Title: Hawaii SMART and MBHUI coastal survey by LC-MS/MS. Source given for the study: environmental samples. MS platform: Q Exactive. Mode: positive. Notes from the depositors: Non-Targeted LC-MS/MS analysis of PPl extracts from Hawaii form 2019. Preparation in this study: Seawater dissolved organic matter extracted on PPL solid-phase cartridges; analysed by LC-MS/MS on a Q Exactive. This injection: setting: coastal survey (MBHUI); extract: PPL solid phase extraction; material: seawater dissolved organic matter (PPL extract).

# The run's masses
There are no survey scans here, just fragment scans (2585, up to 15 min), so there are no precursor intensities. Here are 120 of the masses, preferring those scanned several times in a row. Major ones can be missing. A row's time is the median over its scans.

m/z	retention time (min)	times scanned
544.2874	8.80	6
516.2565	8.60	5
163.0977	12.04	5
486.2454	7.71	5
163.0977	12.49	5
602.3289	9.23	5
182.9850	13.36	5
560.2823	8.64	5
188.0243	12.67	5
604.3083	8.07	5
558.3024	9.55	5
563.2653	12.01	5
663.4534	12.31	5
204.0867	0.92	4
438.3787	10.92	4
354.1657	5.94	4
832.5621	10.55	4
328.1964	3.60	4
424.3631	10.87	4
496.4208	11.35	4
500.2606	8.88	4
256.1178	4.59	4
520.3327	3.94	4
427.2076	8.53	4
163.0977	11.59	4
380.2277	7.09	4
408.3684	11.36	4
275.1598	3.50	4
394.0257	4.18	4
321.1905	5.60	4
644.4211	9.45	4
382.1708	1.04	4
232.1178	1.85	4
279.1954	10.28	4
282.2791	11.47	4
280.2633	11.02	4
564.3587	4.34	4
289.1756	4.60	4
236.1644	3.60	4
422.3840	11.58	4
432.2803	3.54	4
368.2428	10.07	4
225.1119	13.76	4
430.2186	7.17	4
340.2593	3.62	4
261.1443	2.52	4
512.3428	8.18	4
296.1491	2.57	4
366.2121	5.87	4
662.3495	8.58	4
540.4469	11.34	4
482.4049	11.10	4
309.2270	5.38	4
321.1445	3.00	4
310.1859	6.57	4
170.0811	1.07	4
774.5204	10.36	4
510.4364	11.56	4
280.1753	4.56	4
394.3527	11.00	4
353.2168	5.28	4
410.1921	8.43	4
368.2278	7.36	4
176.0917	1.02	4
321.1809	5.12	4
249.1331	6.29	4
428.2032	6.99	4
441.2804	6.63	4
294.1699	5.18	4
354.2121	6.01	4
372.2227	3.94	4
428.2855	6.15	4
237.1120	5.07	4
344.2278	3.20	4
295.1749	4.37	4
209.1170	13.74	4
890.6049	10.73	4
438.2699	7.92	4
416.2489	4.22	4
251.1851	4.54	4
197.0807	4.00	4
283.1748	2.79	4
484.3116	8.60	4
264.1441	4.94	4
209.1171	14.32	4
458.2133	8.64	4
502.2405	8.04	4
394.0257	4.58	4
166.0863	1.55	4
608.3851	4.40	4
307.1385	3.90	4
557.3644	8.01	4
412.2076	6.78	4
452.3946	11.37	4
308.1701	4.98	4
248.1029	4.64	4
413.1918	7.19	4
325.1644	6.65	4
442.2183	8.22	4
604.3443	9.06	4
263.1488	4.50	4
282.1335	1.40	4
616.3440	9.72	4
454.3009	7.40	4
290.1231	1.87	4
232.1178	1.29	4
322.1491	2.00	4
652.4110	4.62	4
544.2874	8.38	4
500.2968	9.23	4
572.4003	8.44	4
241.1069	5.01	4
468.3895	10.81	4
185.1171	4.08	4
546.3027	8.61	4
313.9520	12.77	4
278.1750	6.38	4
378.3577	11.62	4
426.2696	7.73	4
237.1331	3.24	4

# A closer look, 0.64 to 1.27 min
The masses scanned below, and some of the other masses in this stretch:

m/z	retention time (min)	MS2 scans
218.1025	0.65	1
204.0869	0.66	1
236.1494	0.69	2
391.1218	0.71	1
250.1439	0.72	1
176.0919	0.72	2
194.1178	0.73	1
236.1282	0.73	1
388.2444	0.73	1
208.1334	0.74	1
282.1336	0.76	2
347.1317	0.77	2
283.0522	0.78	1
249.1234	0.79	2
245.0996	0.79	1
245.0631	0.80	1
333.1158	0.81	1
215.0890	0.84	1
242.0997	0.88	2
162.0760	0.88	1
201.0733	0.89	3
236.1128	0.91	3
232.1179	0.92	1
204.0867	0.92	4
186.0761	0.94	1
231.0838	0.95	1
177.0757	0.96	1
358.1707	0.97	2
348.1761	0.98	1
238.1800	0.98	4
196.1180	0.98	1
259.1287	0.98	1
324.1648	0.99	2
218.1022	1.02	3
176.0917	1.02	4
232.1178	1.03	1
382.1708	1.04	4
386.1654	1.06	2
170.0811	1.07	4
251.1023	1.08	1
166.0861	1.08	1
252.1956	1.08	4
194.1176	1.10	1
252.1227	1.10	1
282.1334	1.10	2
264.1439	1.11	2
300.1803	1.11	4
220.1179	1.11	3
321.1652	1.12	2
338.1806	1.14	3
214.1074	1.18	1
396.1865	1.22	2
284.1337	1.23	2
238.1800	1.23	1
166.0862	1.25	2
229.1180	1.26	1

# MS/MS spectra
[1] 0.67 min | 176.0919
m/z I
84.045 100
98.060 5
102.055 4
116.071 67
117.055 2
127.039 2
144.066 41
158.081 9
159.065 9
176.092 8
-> [M+H]+ of C7H13NO4; best candidate, uncertain: dimethyl 2-aminopentanedioate, COC(=O)CCC(N)C(=O)OC. Estimated probability 0.70.
Annotated peaks: 84.045 = C4H6NO+ (C3H8O3 lost) | 98.060 = C5H8NO+ (C2H6O3 lost) | 102.055 = C4H8NO2+ (C3H6O2 lost) | 116.071 = C5H10NO2+ (C2H4O2 lost) | 144.066 = C6H10NO3+ (CH4O lost) | 158.081 = C7H12NO3+ (H2O lost) | 159.065 = C7H11O4+ (NH3 lost) | 176.092 = C7H14NO4+ precursor
Ranked candidates for C7H13NO4 [M+H]+: dimethyl 2-aminopentanedioate, COC(=O)CCC(N)C(=O)OC 0.70 | other 0.30

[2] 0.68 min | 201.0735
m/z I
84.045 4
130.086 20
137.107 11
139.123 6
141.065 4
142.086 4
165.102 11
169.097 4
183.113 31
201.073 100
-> Fragments with one fitting formula: 84.045 C4H6NO+.

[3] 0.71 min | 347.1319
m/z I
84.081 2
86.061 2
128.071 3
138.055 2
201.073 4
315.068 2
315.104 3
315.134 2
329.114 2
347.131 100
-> Fragments with one fitting formula: 138.055 C7H8NO2+, 128.071 C6H10NO2+, 86.061 C4H8NO+, 84.081 C5H10N+.

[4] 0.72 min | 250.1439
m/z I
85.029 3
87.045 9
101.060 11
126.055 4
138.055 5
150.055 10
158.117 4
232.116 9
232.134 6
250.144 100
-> The ion is C14H20NO3+. Estimated probability 0.93.
Annotated peaks: 85.029 = C4H5O2+ | 87.045 = C4H7O2+ | 101.060 = C5H9O2+ | 126.055 = C6H8NO2+ | 138.055 = C7H8NO2+ | 150.055 = C8H8NO2+ | 158.117 = C8H16NO2+ (C6H4O lost) | 232.134 = C14H18NO2+ (H2O lost) | 250.144 = C14H20NO3+ precursor

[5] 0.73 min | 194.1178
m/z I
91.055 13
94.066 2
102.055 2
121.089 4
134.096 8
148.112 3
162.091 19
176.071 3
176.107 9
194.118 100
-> Likely formula C11H15NO2 ([M+H]+, ion C11H16NO2+). Estimated probability 0.88.
Annotated peaks: 91.055 = C7H7+ | 94.066 = C6H8N+ | 102.055 = C4H8NO2+ (C7H8 lost) | 121.089 = C8H11N+• | 134.096 = C9H12N+ (C2H4O2 lost) | 148.112 = C10H14N+ (CH2O2 lost) | 162.091 = C10H12NO+ (CH4O lost) | 176.107 = C11H14NO+ (H2O lost) | 194.118 = C11H16NO2+ precursor

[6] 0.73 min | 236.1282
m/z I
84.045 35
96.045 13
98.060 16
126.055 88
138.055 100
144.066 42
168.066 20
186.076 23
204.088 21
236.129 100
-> The ion is C13H18NO3+. Estimated probability 0.99.
Annotated peaks: 84.045 = C4H6NO+ | 96.045 = C5H6NO+ | 98.060 = C5H8NO+ | 126.055 = C6H8NO2+ | 138.055 = C7H8NO2+ (C6H10O lost) | 144.066 = C6H10NO3+ (C7H8 lost) | 168.066 = C8H10NO3+ (C5H8 lost) | 236.129 = C13H18NO3+ precursor

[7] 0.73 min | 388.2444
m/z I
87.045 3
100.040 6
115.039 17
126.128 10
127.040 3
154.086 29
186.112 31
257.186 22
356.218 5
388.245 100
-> The ion is C18H34N3O6+. Estimated probability 0.99.
Annotated peaks: 87.045 = C4H7O2+ | 100.040 = C4H6NO2+ | 115.039 = C5H7O3+ | 126.128 = C8H16N+ | 127.040 = C6H7O3+ | 154.086 = C8H12NO2+ | 186.112 = C9H16NO3+ | 257.186 = C13H25N2O3+ | 388.245 = C18H34N3O6+ precursor

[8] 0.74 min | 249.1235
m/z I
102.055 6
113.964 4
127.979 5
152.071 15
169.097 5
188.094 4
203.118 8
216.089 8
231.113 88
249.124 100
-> Likely formula C13H16N2O3 ([M+H]+, ion C13H17N2O3+). Estimated probability 0.78.
Annotated peaks: 102.055 = C4H8NO2+ | 152.071 = C8H10NO2+ (C5H7NO lost) | 169.097 = C8H13N2O2+ (C5H4O lost) | 203.118 = C12H15N2O+ (CH2O2 lost) | 231.113 = C13H15N2O2+ (H2O lost) | 249.124 = C13H17N2O3+ precursor

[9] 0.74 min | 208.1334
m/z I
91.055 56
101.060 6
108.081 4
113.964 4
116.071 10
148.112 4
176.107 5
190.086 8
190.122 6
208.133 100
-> The ion is C12H18NO2+. Estimated probability 0.98.
Annotated peaks: 91.055 = C7H7+ | 101.060 = C5H9O2+ | 108.081 = C7H10N+ | 116.071 = C5H10NO2+ (C7H8 lost) | 148.112 = C10H14N+ (C2H4O2 lost) | 176.107 = C11H14NO+ (CH4O lost) | 208.133 = C12H18NO2+ precursor

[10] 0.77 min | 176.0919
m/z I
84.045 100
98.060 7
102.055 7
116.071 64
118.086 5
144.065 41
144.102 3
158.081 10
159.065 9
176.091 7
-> [M+H]+ of C7H13NO4; best candidate, uncertain: dimethyl 2-aminopentanedioate, COC(=O)CCC(N)C(=O)OC. Estimated probability 0.70.
Annotated peaks: 84.045 = C4H6NO+ (C3H8O3 lost) | 98.060 = C5H8NO+ (C2H6O3 lost) | 102.055 = C4H8NO2+ (C3H6O2 lost) | 116.071 = C5H10NO2+ (C2H4O2 lost) | 118.086 = C5H12NO2+ (C2H2O2 lost) | 144.065 = C6H10NO3+ (CH4O lost) | 158.081 = C7H12NO3+ (H2O lost) | 159.065 = C7H11O4+ (NH3 lost) | 176.091 = C7H14NO4+ precursor
Ranked candidates for C7H13NO4 [M+H]+: dimethyl 2-aminopentanedioate, COC(=O)CCC(N)C(=O)OC 0.70 | other 0.30

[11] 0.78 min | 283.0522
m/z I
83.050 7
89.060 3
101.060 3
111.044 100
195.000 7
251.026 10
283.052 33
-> Fragments with one fitting formula: 83.050 C5H7O+. Candidate ion formulas, none certain: C17H12ClO2+, score 0.18.

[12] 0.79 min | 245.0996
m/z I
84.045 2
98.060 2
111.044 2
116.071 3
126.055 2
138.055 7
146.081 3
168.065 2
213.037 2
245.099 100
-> Fragments with one fitting formula: 138.055 C7H8NO2+, 126.055 C6H8NO2+, 116.071 C5H10NO2+, 98.060 C5H8NO+, 84.045 C4H6NO+.

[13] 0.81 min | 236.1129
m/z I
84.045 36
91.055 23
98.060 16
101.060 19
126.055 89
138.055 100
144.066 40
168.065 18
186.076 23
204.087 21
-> [M+H]+ of C9H17NO6; probably Methyl 2-acetamido-2-deoxy-glucopyranoside, COC1OC(CO)C(O)C(O)C1NC(C)=O or a near isomer. Estimated probability 0.75.
Annotated peaks: 84.045 = C4H6NO+ | 91.055 = C7H7+ | 98.060 = C5H8NO+ | 101.060 = C5H9O2+ | 126.055 = C6H8NO2+ | 138.055 = C7H8NO2+ | 144.066 = C6H10NO3+ (C3H8O3 lost) | 168.065 = C8H10NO3+ | 186.076 = C8H12NO4+ | 204.087 = C8H14NO5+ (CH4O lost)

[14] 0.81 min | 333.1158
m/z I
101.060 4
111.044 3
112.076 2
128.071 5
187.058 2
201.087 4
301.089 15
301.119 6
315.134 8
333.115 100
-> Precursor loses C6H10O4 to 187.058. Fragments with one fitting formula: 128.071 C6H10NO2+, 112.076 C6H10NO+, 111.044 C6H7O2+, 101.060 C5H9O2+.

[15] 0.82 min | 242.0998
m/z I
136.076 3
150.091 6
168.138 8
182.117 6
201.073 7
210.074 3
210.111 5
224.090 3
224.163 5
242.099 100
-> Likely formula C9H17NO5 ([M+Na]+, ion C9H17NNaO5+). A better scan would help confirm this. Estimated probability 0.73.
Annotated peaks: 136.076 = C8H10NO+ | 150.091 = C9H12NO+ | 201.073 = C7H14NaO5+ (C2H3N lost) | 210.074 = C8H13NNaO4+ (CH4O lost) | 224.090 = C9H15NNaO4+ (H2O lost) | 242.099 = C9H17NNaO5+ precursor

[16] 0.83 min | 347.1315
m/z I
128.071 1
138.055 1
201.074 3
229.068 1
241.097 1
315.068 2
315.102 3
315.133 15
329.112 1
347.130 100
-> Precursor loses C6H10O4 to 201.074. Fragments with one fitting formula: 138.055 C7H8NO2+, 128.071 C6H10NO2+.

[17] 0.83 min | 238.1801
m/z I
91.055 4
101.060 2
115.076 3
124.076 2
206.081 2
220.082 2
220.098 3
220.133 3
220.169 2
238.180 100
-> Best ion formula, uncertain: C14H24NO2+. Estimated probability 0.58.
Annotated peaks: 91.055 = C7H7+ | 101.060 = C5H9O2+ | 115.076 = C6H11O2+ | 124.076 = C7H10NO+ | 238.180 = C14H24NO2+ precursor

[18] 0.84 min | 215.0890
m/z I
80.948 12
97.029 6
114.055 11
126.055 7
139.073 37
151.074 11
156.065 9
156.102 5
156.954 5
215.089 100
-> Best ion formula, uncertain: C8H16NaO5+. This spectrum alone may not be enough to confirm it.

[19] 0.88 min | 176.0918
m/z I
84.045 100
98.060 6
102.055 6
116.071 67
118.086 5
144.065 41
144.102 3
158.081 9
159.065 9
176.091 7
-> [M+H]+ of C7H13NO4; best candidate, uncertain: dimethyl 2-aminopentanedioate, COC(=O)CCC(N)C(=O)OC. Estimated probability 0.70.
Annotated peaks: 84.045 = C4H6NO+ (C3H8O3 lost) | 98.060 = C5H8NO+ (C2H6O3 lost) | 102.055 = C4H8NO2+ (C3H6O2 lost) | 116.071 = C5H10NO2+ (C2H4O2 lost) | 118.086 = C5H12NO2+ (C2H2O2 lost) | 144.065 = C6H10NO3+ (CH4O lost) | 158.081 = C7H12NO3+ (H2O lost) | 159.065 = C7H11O4+ (NH3 lost) | 176.091 = C7H14NO4+ precursor
Ranked candidates for C7H13NO4 [M+H]+: dimethyl 2-aminopentanedioate, COC(=O)CCC(N)C(=O)OC 0.70 | other 0.30

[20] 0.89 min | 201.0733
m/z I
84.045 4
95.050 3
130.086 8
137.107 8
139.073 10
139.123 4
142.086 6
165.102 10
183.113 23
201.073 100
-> Fragments with one fitting formula: 84.045 C4H6NO+.

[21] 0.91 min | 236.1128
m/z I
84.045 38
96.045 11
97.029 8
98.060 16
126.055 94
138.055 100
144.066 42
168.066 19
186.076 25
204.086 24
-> [M+H]+ of C9H17NO6; probably Methyl 2-acetamido-2-deoxy-glucopyranoside, COC1OC(CO)C(O)C(O)C1NC(C)=O or a near isomer. Estimated probability 0.77. Class: Organooxygen compounds.
Annotated peaks: 84.045 = C4H6NO+ | 96.045 = C5H6NO+ | 97.029 = C5H5O2+ | 98.060 = C5H8NO+ | 126.055 = C6H8NO2+ | 138.055 = C7H8NO2+ | 144.066 = C6H10NO3+ (C3H8O3 lost) | 168.066 = C8H10NO3+ | 186.076 = C8H12NO4+ | 204.086 = C8H14NO5+ (CH4O lost)

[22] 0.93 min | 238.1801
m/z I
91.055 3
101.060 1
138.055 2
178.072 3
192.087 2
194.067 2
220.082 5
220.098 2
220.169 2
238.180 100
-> Fragments with one fitting formula: 138.055 C7H8NO2+, 101.060 C5H9O2+, 91.055 C7H7+.

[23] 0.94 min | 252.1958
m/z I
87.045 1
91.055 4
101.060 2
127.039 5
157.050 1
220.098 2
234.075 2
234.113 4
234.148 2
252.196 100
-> Best ion formula, uncertain: C15H26NO2+.

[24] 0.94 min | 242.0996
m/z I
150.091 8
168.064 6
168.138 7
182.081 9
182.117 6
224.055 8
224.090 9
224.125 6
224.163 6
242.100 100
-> Likely formula C9H17NO5 ([M+Na]+, ion C9H17NNaO5+). A better scan would help confirm this. Estimated probability 0.73.
Annotated peaks: 150.091 = C9H12NO+ | 168.064 = C6H11NNaO3+ (C3H6O2 lost) | 182.081 = C9H12NO3+ | 224.090 = C9H15NNaO4+ (H2O lost) | 242.100 = C9H17NNaO5+ precursor

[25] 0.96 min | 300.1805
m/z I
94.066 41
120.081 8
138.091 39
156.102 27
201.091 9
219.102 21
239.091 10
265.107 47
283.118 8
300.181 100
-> The ion is C15H26NO5+. Estimated probability 1.00.
Annotated peaks: 94.066 = C6H8N+ | 120.081 = C8H10N+ | 138.091 = C8H12NO+ | 156.102 = C8H14NO2+ | 201.091 = C13H13O2+ | 219.102 = C13H15O3+ | 300.181 = C15H26NO5+ precursor

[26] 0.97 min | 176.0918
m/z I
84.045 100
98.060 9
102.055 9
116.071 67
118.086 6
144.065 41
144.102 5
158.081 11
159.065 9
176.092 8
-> [M+H]+ of C7H13NO4; best candidate, uncertain: dimethyl 2-aminopentanedioate, COC(=O)CCC(N)C(=O)OC. Estimated probability 0.70.
Annotated peaks: 84.045 = C4H6NO+ (C3H8O3 lost) | 98.060 = C5H8NO+ (C2H6O3 lost) | 102.055 = C4H8NO2+ (C3H6O2 lost) | 116.071 = C5H10NO2+ (C2H4O2 lost) | 118.086 = C5H12NO2+ (C2H2O2 lost) | 144.065 = C6H10NO3+ (CH4O lost) | 158.081 = C7H12NO3+ (H2O lost) | 159.065 = C7H11O4+ (NH3 lost) | 176.092 = C7H14NO4+ precursor
Ranked candidates for C7H13NO4 [M+H]+: dimethyl 2-aminopentanedioate, COC(=O)CCC(N)C(=O)OC 0.70 | other 0.30

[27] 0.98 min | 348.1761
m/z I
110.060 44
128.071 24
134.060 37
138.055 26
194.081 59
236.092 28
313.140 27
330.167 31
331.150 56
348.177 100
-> Best ion formula, uncertain: C14H26N3O7+. Estimated probability 0.52.
Annotated peaks: 110.060 = C6H8NO+ | 128.071 = C6H10NO2+ | 134.060 = C8H8NO+ | 138.055 = C7H8NO2+ | 236.092 = C12H14NO4+ | 313.140 = C14H21N2O6+ (H2O + NH3 lost) | 330.167 = C14H24N3O6+ (H2O lost) | 331.150 = C14H23N2O7+ (NH3 lost) | 348.177 = C14H26N3O7+ precursor

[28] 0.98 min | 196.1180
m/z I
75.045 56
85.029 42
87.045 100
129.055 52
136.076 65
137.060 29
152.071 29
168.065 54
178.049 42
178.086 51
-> Best ion formula, uncertain: C7H18NO5+. Another ion of the same compound would help confirm this.

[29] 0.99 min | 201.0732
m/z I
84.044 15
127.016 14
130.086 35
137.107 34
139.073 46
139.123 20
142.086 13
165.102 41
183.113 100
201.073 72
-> Best ion formula, uncertain: C7H14NaO5+. This spectrum alone may not be enough to confirm it. Some main peaks are unassigned, so the spectrum may be mixed.

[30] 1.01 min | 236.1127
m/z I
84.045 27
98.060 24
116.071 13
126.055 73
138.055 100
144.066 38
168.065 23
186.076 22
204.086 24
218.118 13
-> [M+H]+ of C9H17NO6; probably Methyl 2-acetamido-2-deoxy-glucopyranoside, COC1OC(CO)C(O)C(O)C1NC(C)=O or a near isomer. Estimated probability 0.75. Class: Organooxygen compounds.
Annotated peaks: 84.045 = C4H6NO+ | 98.060 = C5H8NO+ | 116.071 = C5H10NO2+ | 126.055 = C6H8NO2+ | 138.055 = C7H8NO2+ | 144.066 = C6H10NO3+ (C3H8O3 lost) | 168.065 = C8H10NO3+ | 186.076 = C8H12NO4+

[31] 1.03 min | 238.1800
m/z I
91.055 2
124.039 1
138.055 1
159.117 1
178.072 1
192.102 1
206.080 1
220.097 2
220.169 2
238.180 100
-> Precursor loses H2O to 220.169. Fragments with one fitting formula: 124.039 C6H6NO2+, 91.055 C7H7+.

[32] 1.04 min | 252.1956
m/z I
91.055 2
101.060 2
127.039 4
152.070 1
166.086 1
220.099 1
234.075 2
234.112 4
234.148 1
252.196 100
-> The ion is C15H26NO2+.

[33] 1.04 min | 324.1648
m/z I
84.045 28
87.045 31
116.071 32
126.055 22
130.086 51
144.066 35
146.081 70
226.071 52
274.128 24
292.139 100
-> Likely formula C13H25NO8 ([M+H]+, ion C13H26NO8+). Estimated probability 0.95.
Annotated peaks: 84.045 = C4H6NO+ | 87.045 = C4H7O2+ | 116.071 = C5H10NO2+ | 126.055 = C6H8NO2+ | 130.086 = C6H12NO2+ | 144.066 = C6H10NO3+ | 146.081 = C6H12NO3+

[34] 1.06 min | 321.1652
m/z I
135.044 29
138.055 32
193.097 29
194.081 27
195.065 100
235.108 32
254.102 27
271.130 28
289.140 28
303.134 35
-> Precursor loses CH4O to 289.140.

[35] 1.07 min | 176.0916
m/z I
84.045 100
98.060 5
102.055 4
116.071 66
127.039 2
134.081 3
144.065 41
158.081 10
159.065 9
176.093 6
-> [M+H]+ of C7H13NO4; best candidate, uncertain: dimethyl 2-aminopentanedioate, COC(=O)CCC(N)C(=O)OC. Estimated probability 0.70.
Annotated peaks: 84.045 = C4H6NO+ (C3H8O3 lost) | 98.060 = C5H8NO+ (C2H6O3 lost) | 116.071 = C5H10NO2+ (C2H4O2 lost) | 144.065 = C6H10NO3+ (CH4O lost) | 158.081 = C7H12NO3+ (H2O lost) | 159.065 = C7H11O4+ (NH3 lost) | 176.093 = C7H14NO4+ precursor
Ranked candidates for C7H13NO4 [M+H]+: dimethyl 2-aminopentanedioate, COC(=O)CCC(N)C(=O)OC 0.70 | other 0.30

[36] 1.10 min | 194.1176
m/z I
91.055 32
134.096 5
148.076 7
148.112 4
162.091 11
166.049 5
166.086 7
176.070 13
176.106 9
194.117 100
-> Likely formula C11H15NO2 ([M+H]+, ion C11H16NO2+). Estimated probability 0.89.
Annotated peaks: 91.055 = C7H7+ | 134.096 = C9H12N+ (C2H4O2 lost) | 148.076 = C9H10NO+ (C2H6O lost) | 148.112 = C10H14N+ (CH2O2 lost) | 162.091 = C10H12NO+ (CH4O lost) | 166.086 = C9H12NO2+ (C2H4 lost) | 194.117 = C11H16NO2+ precursor

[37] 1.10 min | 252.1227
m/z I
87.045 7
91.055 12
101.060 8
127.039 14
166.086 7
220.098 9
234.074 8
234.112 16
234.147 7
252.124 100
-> The ion is C13H18NO4+. Estimated probability 0.98.
Annotated peaks: 87.045 = C4H7O2+ | 91.055 = C7H7+ | 101.060 = C5H9O2+ | 127.039 = C6H7O3+ | 166.086 = C9H12NO2+ (C4H6O2 lost) | 220.098 = C12H14NO3+ (CH4O lost) | 252.124 = C13H18NO4+ precursor

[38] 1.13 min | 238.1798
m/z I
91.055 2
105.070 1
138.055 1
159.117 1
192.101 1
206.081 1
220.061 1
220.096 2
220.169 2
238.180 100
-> Precursor loses H2O to 220.169. Fragments with one fitting formula: 138.055 C7H8NO2+, 105.070 C8H9+, 91.055 C7H7+.

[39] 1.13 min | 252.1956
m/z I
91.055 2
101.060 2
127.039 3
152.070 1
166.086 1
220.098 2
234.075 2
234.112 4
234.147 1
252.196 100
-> The ion is C15H26NO2+.

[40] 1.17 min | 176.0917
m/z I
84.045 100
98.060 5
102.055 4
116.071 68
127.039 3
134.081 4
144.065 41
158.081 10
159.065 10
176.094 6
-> [M+H]+ of C7H13NO4; best candidate, uncertain: dimethyl 2-aminopentanedioate, COC(=O)CCC(N)C(=O)OC. Estimated probability 0.70. Class: Carboxylic acids and derivatives.
Annotated peaks: 84.045 = C4H6NO+ (C3H8O3 lost) | 98.060 = C5H8NO+ (C2H6O3 lost) | 116.071 = C5H10NO2+ (C2H4O2 lost) | 144.065 = C6H10NO3+ (CH4O lost) | 158.081 = C7H12NO3+ (H2O lost) | 159.065 = C7H11O4+ (NH3 lost) | 176.094 = C7H14NO4+ precursor
Ranked candidates for C7H13NO4 [M+H]+: dimethyl 2-aminopentanedioate, COC(=O)CCC(N)C(=O)OC 0.70 | other 0.30

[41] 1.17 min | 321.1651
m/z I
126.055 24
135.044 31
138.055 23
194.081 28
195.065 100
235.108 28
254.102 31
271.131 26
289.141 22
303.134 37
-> Precursor loses CH4O to 289.141. Fragments with one fitting formula: 138.055 C7H8NO2+, 126.055 C6H8NO2+.

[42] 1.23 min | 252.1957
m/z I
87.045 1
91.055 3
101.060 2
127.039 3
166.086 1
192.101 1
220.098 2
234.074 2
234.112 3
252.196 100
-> The ion is C15H26NO2+.

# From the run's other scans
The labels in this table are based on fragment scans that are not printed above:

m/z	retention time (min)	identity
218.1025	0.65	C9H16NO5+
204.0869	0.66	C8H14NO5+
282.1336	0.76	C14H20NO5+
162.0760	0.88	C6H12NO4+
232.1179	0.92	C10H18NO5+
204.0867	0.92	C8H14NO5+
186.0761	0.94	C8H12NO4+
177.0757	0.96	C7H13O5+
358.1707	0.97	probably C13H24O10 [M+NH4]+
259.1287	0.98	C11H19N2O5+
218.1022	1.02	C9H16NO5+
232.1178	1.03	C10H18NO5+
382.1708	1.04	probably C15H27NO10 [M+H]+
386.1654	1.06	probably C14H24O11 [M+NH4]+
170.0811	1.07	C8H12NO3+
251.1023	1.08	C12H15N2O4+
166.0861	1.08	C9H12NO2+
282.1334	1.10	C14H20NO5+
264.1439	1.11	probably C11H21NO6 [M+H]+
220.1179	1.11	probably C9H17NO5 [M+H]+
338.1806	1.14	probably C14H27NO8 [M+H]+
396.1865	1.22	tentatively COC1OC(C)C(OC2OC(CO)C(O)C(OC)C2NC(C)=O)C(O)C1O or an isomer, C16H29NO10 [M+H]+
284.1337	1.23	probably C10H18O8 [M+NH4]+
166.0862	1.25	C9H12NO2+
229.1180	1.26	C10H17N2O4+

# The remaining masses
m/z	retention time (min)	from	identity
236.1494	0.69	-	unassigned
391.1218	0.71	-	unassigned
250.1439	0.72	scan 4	C14H20NO3+
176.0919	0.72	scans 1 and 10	tentatively dimethyl 2-aminopentanedioate, C7H13NO4 [M+H]+
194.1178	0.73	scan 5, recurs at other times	probably C11H15NO2 [M+H]+ (perhaps background, or a peak's tail)
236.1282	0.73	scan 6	C13H18NO3+
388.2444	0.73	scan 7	C18H34N3O6+
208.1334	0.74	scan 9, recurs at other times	C12H18NO2+ (perhaps background, or a peak's tail)
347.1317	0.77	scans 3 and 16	unassigned
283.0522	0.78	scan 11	unassigned
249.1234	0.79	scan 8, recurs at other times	probably C13H16N2O3 [M+H]+ (perhaps background, or a peak's tail)
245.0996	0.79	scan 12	unassigned
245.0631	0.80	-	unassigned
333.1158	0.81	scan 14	unassigned
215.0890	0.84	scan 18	tentatively C8H16NaO5+
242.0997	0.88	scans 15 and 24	probably C9H17NO5 [M+Na]+
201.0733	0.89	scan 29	tentatively C7H14NaO5+ (the spectrum may be mixed)
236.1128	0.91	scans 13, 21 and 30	likely Methyl 2-acetamido-2-deoxy-glucopyranoside or an isomer, C9H17NO6 [M+H]+
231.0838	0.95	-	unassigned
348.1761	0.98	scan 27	tentatively C14H26N3O7+
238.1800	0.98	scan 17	tentatively C14H24NO2+
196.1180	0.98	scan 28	tentatively C7H18NO5+
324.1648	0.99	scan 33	probably C13H25NO8 [M+H]+
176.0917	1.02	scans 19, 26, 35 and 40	tentatively dimethyl 2-aminopentanedioate, C7H13NO4 [M+H]+
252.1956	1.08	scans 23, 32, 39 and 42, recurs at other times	tentatively C15H26NO2+ (perhaps background, or a peak's tail)
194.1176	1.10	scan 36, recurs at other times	probably C11H15NO2 [M+H]+ (perhaps background, or a peak's tail)
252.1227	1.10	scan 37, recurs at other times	C13H18NO4+ (perhaps background, or a peak's tail)
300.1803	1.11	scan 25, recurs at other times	C15H26NO5+ (perhaps background, or a peak's tail)
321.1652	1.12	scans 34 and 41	unassigned
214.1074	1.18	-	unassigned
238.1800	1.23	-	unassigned